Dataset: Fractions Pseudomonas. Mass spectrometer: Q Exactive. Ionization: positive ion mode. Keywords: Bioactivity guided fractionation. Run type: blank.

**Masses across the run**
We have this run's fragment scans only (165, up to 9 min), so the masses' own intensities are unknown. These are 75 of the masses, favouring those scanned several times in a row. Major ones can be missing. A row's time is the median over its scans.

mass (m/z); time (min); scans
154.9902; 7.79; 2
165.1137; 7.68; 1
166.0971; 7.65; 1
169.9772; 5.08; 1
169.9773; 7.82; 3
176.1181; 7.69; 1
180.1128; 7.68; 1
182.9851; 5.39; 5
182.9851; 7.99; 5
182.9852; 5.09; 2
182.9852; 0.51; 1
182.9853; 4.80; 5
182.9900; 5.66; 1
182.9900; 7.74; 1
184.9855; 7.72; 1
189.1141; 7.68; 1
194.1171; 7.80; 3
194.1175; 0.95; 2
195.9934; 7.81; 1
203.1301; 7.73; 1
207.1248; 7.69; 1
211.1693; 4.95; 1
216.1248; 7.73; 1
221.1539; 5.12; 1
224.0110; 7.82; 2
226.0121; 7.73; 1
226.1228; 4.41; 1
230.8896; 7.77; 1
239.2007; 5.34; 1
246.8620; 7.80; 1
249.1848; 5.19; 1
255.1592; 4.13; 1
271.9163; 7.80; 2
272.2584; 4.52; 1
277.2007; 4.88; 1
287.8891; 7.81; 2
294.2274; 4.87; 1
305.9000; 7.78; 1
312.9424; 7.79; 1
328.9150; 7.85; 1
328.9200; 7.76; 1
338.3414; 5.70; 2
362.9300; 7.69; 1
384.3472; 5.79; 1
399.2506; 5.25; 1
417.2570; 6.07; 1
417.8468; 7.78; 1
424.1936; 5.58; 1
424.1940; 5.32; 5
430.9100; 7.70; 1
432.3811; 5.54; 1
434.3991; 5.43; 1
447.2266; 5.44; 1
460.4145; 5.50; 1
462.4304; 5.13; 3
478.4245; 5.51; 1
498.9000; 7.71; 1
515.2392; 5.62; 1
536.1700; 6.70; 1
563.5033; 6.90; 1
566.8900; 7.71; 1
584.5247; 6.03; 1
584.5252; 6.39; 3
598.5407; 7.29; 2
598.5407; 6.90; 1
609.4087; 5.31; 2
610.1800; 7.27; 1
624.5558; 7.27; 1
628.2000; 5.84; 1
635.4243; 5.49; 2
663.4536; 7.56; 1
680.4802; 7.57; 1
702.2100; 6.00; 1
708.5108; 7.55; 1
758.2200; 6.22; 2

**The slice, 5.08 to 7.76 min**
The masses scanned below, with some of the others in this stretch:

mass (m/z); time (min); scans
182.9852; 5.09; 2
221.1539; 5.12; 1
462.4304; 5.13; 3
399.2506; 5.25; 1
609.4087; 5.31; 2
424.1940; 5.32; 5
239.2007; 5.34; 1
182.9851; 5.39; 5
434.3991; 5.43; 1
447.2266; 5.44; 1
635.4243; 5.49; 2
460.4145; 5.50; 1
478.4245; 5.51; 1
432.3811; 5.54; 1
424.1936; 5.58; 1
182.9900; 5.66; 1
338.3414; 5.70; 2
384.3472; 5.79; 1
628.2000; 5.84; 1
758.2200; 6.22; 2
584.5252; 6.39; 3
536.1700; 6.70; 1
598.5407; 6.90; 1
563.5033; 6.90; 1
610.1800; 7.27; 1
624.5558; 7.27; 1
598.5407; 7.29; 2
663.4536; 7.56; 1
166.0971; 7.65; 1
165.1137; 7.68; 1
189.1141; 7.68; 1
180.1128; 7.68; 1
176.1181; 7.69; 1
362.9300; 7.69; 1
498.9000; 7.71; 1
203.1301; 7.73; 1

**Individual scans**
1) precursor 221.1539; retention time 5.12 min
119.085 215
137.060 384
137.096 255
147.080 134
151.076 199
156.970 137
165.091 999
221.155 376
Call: Ion formula C14H21O2+; adduct and structure open.
Peaks:
  m/z 119.085 C9H11+ (C5H10O2 lost)
  m/z 137.060 C8H9O2+ (C6H12 lost)
  m/z 137.096 C9H13O+ (C5H8O lost)
  m/z 147.080 C10H11O+ (C4H10O lost)
  m/z 151.076 C9H11O2+ (C5H10 lost)
  m/z 165.091 C10H13O2+ (C4H8 lost)
  m/z 221.155 C14H21O2+ (precursor)

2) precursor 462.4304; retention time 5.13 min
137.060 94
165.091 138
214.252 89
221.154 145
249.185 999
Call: Tentative composition C30H56NO2+.
Peaks:
  m/z 137.060 C8H9O2+
  m/z 165.091 C10H13O2+
  m/z 214.252 C14H32N+
  m/z 221.154 C14H21O2+
  m/z 249.185 C16H25O2+

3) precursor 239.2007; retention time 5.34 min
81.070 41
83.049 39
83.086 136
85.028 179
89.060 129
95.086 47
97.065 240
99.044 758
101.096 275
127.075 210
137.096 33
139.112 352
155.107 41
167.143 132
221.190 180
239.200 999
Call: Ion formula C15H27O2+; adduct and structure open.
Peaks:
  m/z 81.070 C6H9+ (C9H18O2 lost)
  m/z 83.049 C5H7O+ (C10H20O lost)
  m/z 83.086 C6H11+ (C9H16O2 lost)
  m/z 85.028 C4H5O2+ (C11H22 lost)
  m/z 95.086 C7H11+ (C8H16O2 lost)
  m/z 97.065 C6H9O+ (C9H18O lost)
  m/z 99.044 C5H7O2+ (C10H20 lost)
  m/z 101.096 C6H13O+ (C9H14O lost)
  m/z 127.075 C7H11O2+ (C8H16 lost)
  m/z 137.096 C9H13O+ (C6H14O lost)
  m/z 139.112 C9H15O+ (C6H12O lost)
  m/z 155.107 C9H15O2+ (C6H12 lost)
  m/z 167.143 C11H19O+ (C4H8O lost)
  m/z 221.190 C15H25O+ (H2O lost)
  m/z 239.200 C15H27O2+ (precursor)

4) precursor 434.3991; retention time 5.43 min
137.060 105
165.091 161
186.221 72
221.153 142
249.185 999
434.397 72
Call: Ion formula C28H52NO2+; adduct and structure open.
Peaks:
  m/z 137.060 C8H9O2+
  m/z 165.091 C10H13O2+
  m/z 186.221 C12H28N+
  m/z 221.153 C14H21O2+
  m/z 249.185 C16H25O2+ (C12H27N lost)
  m/z 434.397 C28H52NO2+ (precursor)

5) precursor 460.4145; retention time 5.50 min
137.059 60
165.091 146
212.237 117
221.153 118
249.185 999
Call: Ion formula C30H54NO2+; adduct and structure open. Another ion of the same compound would help confirm this.
Peaks:
  m/z 137.059 C8H9O2+
  m/z 165.091 C10H13O2+
  m/z 212.237 C14H30N+
  m/z 221.153 C14H21O2+
  m/z 249.185 C16H25O2+

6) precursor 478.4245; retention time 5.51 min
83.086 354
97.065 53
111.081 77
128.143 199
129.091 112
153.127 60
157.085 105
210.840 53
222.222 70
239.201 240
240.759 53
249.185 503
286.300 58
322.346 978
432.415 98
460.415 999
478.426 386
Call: Ion formula C30H56NO3+; adduct and structure open.
Peaks:
  m/z 83.086 C6H11+
  m/z 97.065 C6H9O+
  m/z 111.081 C7H11O+
  m/z 128.143 C8H18N+
  m/z 129.091 C7H13O2+
  m/z 153.127 C10H17O+
  m/z 157.085 C8H13O3+
  m/z 222.222 C15H28N+
  m/z 239.201 C15H27O2+
  m/z 249.185 C16H25O2+
  m/z 322.346 C22H44N+ (C8H12O3 lost)
  m/z 460.415 C30H54NO2+ (H2O lost)
  m/z 478.426 C30H56NO3+ (precursor)

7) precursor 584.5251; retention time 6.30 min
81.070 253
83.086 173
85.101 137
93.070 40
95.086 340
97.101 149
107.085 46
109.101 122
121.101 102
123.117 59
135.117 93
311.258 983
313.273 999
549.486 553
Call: Lipid: DG 16:0_16:1 (C35H66O5, [M+NH4]+). Double-bond positions are not determined.
Peaks:
  m/z 81.070 C6H9+
  m/z 83.086 C6H11+
  m/z 85.101 C6H13+
  m/z 93.070 C7H9+
  m/z 95.086 C7H11+
  m/z 97.101 C7H13+
  m/z 107.085 C8H11+
  m/z 109.101 C8H13+
  m/z 121.101 C9H13+
  m/z 123.117 C9H15+
  m/z 135.117 C10H15+
  m/z 311.258 C19H35O3+
  m/z 313.273 C19H37O3+
  m/z 549.486 C35H65O4+ (H2O + NH3 lost)

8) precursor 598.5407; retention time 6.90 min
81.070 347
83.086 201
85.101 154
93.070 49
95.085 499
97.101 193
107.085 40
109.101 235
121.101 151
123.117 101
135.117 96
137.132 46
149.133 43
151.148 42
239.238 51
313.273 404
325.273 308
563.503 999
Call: diacylglycerol; DG 16:0_17:1; C36H68O5; [M+NH4]+.
Peaks:
  m/z 81.070 C6H9+
  m/z 83.086 C6H11+
  m/z 85.101 C6H13+
  m/z 93.070 C7H9+
  m/z 95.085 C7H11+
  m/z 97.101 C7H13+
  m/z 107.085 C8H11+
  m/z 109.101 C8H13+
  m/z 121.101 C9H13+
  m/z 123.117 C9H15+
  m/z 135.117 C10H15+
  m/z 137.132 C10H17+
  m/z 149.133 C11H17+
  m/z 151.148 C11H19+
  m/z 239.238 C16H31O+
  m/z 313.273 C19H37O3+
  m/z 325.273 C20H37O3+
  m/z 563.503 C36H67O4+ (H2O + NH3 lost)

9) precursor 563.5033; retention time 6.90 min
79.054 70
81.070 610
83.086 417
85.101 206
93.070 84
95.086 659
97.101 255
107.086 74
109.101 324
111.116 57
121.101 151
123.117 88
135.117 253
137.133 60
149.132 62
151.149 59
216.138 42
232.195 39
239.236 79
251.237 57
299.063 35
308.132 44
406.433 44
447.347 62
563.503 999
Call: Elutes with scan 8, and together they fit one molecule, C36H68O5, as [M+NH4]+ there and [M+H-H2O]+ here. That would make the ion C36H67O4+.
Peaks:
  m/z 79.054 C6H7+
  m/z 81.070 C6H9+
  m/z 83.086 C6H11+
  m/z 85.101 C6H13+
  m/z 93.070 C7H9+
  m/z 95.086 C7H11+
  m/z 97.101 C7H13+
  m/z 107.086 C8H11+
  m/z 109.101 C8H13+
  m/z 111.116 C8H15+
  m/z 121.101 C9H13+
  m/z 123.117 C9H15+
  m/z 135.117 C10H15+
  m/z 137.133 C10H17+
  m/z 149.132 C11H17+
  m/z 151.149 C11H19+
  m/z 239.236 C16H31O+
  m/z 251.237 C17H31O+
  m/z 563.503 C36H67O4+ (precursor)

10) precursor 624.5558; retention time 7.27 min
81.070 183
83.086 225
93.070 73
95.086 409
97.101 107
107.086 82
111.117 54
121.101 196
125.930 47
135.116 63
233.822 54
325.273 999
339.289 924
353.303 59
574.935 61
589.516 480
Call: Lipid: DG 17:1_18:1 (C38H70O5, [M+NH4]+). Chain lengths come from the fragments; sn-positions and double-bond positions are open.
Peaks:
  m/z 81.070 C6H9+
  m/z 83.086 C6H11+
  m/z 93.070 C7H9+
  m/z 95.086 C7H11+
  m/z 97.101 C7H13+
  m/z 107.086 C8H11+
  m/z 111.117 C8H15+
  m/z 121.101 C9H13+
  m/z 135.116 C10H15+
  m/z 325.273 C20H37O3+
  m/z 339.289 C21H39O3+
  m/z 589.516 C38H69O4+ (H2O + NH3 lost)

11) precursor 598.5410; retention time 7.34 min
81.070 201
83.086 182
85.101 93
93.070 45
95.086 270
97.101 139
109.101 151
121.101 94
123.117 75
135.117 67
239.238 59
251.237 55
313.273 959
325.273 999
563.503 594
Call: DG 16:0_17:1, C36H68O5, [M+NH4]+; diacylglycerol by its class-specific fragments.
Peaks:
  m/z 81.070 C6H9+
  m/z 83.086 C6H11+
  m/z 85.101 C6H13+
  m/z 93.070 C7H9+
  m/z 95.086 C7H11+
  m/z 97.101 C7H13+
  m/z 109.101 C8H13+
  m/z 121.101 C9H13+
  m/z 123.117 C9H15+
  m/z 135.117 C10H15+
  m/z 239.238 C16H31O+
  m/z 251.237 C17H31O+
  m/z 313.273 C19H37O3+
  m/z 325.273 C20H37O3+
  m/z 563.503 C36H67O4+ (H2O + NH3 lost)

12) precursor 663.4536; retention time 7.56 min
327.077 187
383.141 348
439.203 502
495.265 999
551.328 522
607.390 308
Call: Level 2: Tris(2,4-di-tert-butylphenyl)phosphate | C42H63O4P | [M+H]+ | CC(C)(C)c1ccc(OP(=O)(Oc2ccc(C(C)(C)C)cc2C(C)(C)C)Oc2ccc(C(C)(C)C)cc2C(C)(C)C)c(C(C)(C)C)c1.
Peaks:
  m/z 383.141 C22H24O4P+
  m/z 439.203 C26H32O4P+
  m/z 495.265 C30H40O4P+ (C12H24 lost)
  m/z 551.328 C34H48O4P+ (C8H16 lost)
  m/z 607.390 C38H56O4P+ (C4H8 lost)

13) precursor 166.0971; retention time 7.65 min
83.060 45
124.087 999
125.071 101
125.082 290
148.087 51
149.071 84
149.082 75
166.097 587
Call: Ion formula C8H12N3O+; adduct and structure open.
Peaks:
  m/z 83.060 C4H7N2+ (C4H5NO lost)
  m/z 124.087 C6H10N3+ (C2H2O lost)
  m/z 125.071 C6H9N2O+ (C2H3N lost)
  m/z 148.087 C8H10N3+ (H2O lost)
  m/z 149.071 C8H9N2O+ (NH3 lost)
  m/z 166.097 C8H12N3O+ (precursor)

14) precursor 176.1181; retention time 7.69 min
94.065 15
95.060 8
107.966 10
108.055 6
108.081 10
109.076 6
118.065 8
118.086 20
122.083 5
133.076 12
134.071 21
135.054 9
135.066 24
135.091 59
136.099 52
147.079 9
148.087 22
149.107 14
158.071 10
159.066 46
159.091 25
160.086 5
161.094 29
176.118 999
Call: Ion formula C10H14N3+; adduct and structure open.
Peaks:
  m/z 94.065 C6H8N+ (C4H6N2 lost)
  m/z 95.060 C5H7N2+ (C5H7N lost)
  m/z 108.055 C5H6N3+ (C5H8 lost)
  m/z 108.081 C7H10N+ (C3H4N2 lost)
  m/z 109.076 C6H9N2+ (C4H5N lost)
  m/z 118.065 C8H8N+ (C2H6N2 lost)
  m/z 133.076 C8H9N2+ (C2H5N lost)
  m/z 134.071 C7H8N3+ (C3H6 lost)
  m/z 135.091 C8H11N2+ (C2H3N lost)
  m/z 136.099 C8H12N2+•
  m/z 147.079 C8H9N3+•
  m/z 148.087 C8H10N3+ (C2H4 lost)
  m/z 149.107 C9H13N2+ (HCN lost)
  m/z 159.091 C10H11N2+ (NH3 lost)
  m/z 160.086 C9H10N3+ (CH4 lost)
  m/z 161.094 C9H11N3+•
  m/z 176.118 C10H14N3+ (precursor)

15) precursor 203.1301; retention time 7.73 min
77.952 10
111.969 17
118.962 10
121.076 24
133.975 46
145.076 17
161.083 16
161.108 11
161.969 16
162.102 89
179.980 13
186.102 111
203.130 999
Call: Ion formula C11H15N4+; adduct and structure open.
Peaks:
  m/z 121.076 C7H9N2+ (C4H6N2 lost)
  m/z 145.076 C9H9N2+ (C2H6N2 lost)
  m/z 161.083 C8H9N4+ (C3H6 lost)
  m/z 161.108 C10H13N2+ (CH2N2 lost)
  m/z 162.102 C9H12N3+ (C2H3N lost)
  m/z 186.102 C11H12N3+ (NH3 lost)
  m/z 203.130 C11H15N4+ (precursor)

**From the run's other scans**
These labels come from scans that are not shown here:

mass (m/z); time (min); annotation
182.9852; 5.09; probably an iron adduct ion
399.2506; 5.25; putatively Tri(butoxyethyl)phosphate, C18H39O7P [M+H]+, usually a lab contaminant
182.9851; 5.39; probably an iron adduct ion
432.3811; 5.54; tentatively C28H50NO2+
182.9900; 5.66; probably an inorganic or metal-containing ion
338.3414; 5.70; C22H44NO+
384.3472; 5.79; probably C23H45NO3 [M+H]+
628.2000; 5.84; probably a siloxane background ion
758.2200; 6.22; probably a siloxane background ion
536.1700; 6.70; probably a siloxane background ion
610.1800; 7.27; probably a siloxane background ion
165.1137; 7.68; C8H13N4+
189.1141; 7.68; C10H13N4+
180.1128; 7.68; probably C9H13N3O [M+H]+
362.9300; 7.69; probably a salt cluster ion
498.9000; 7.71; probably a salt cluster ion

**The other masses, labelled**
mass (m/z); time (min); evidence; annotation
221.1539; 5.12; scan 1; C14H21O2+
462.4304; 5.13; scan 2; tentatively C30H56NO2+
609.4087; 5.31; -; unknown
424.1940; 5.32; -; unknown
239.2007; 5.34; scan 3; C15H27O2+
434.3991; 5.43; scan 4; C28H52NO2+
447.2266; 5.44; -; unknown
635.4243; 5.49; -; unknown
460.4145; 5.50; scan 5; probably C30H54NO2+
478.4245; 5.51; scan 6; C30H56NO3+
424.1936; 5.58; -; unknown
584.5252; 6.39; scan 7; DG 16:0_16:1, C35H66O5 [M+NH4]+
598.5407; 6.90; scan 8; DG 16:0_17:1, C36H68O5 [M+NH4]+
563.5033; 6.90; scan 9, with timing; probably [M+H-H2O]+ of the molecule that gives 598.5407 (DG 16:0_17:1)
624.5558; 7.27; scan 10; DG 17:1_18:1, C38H70O5 [M+NH4]+
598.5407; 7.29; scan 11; DG 16:0_17:1, C36H68O5 [M+NH4]+
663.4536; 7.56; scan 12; putatively Tris(2,4-di-tert-butylphenyl)phosphate, C42H63O4P [M+H]+, usually a lab contaminant
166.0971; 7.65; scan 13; C8H12N3O+
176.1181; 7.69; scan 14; C10H14N3+
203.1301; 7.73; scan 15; C11H15N4+

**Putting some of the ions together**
- At 6.90 min, 2 masses probably come from one molecule, DG 16:0_17:1 (C36H68O5): 598.5407 [M+NH4]+ and 563.5033 [M+H-H2O]+.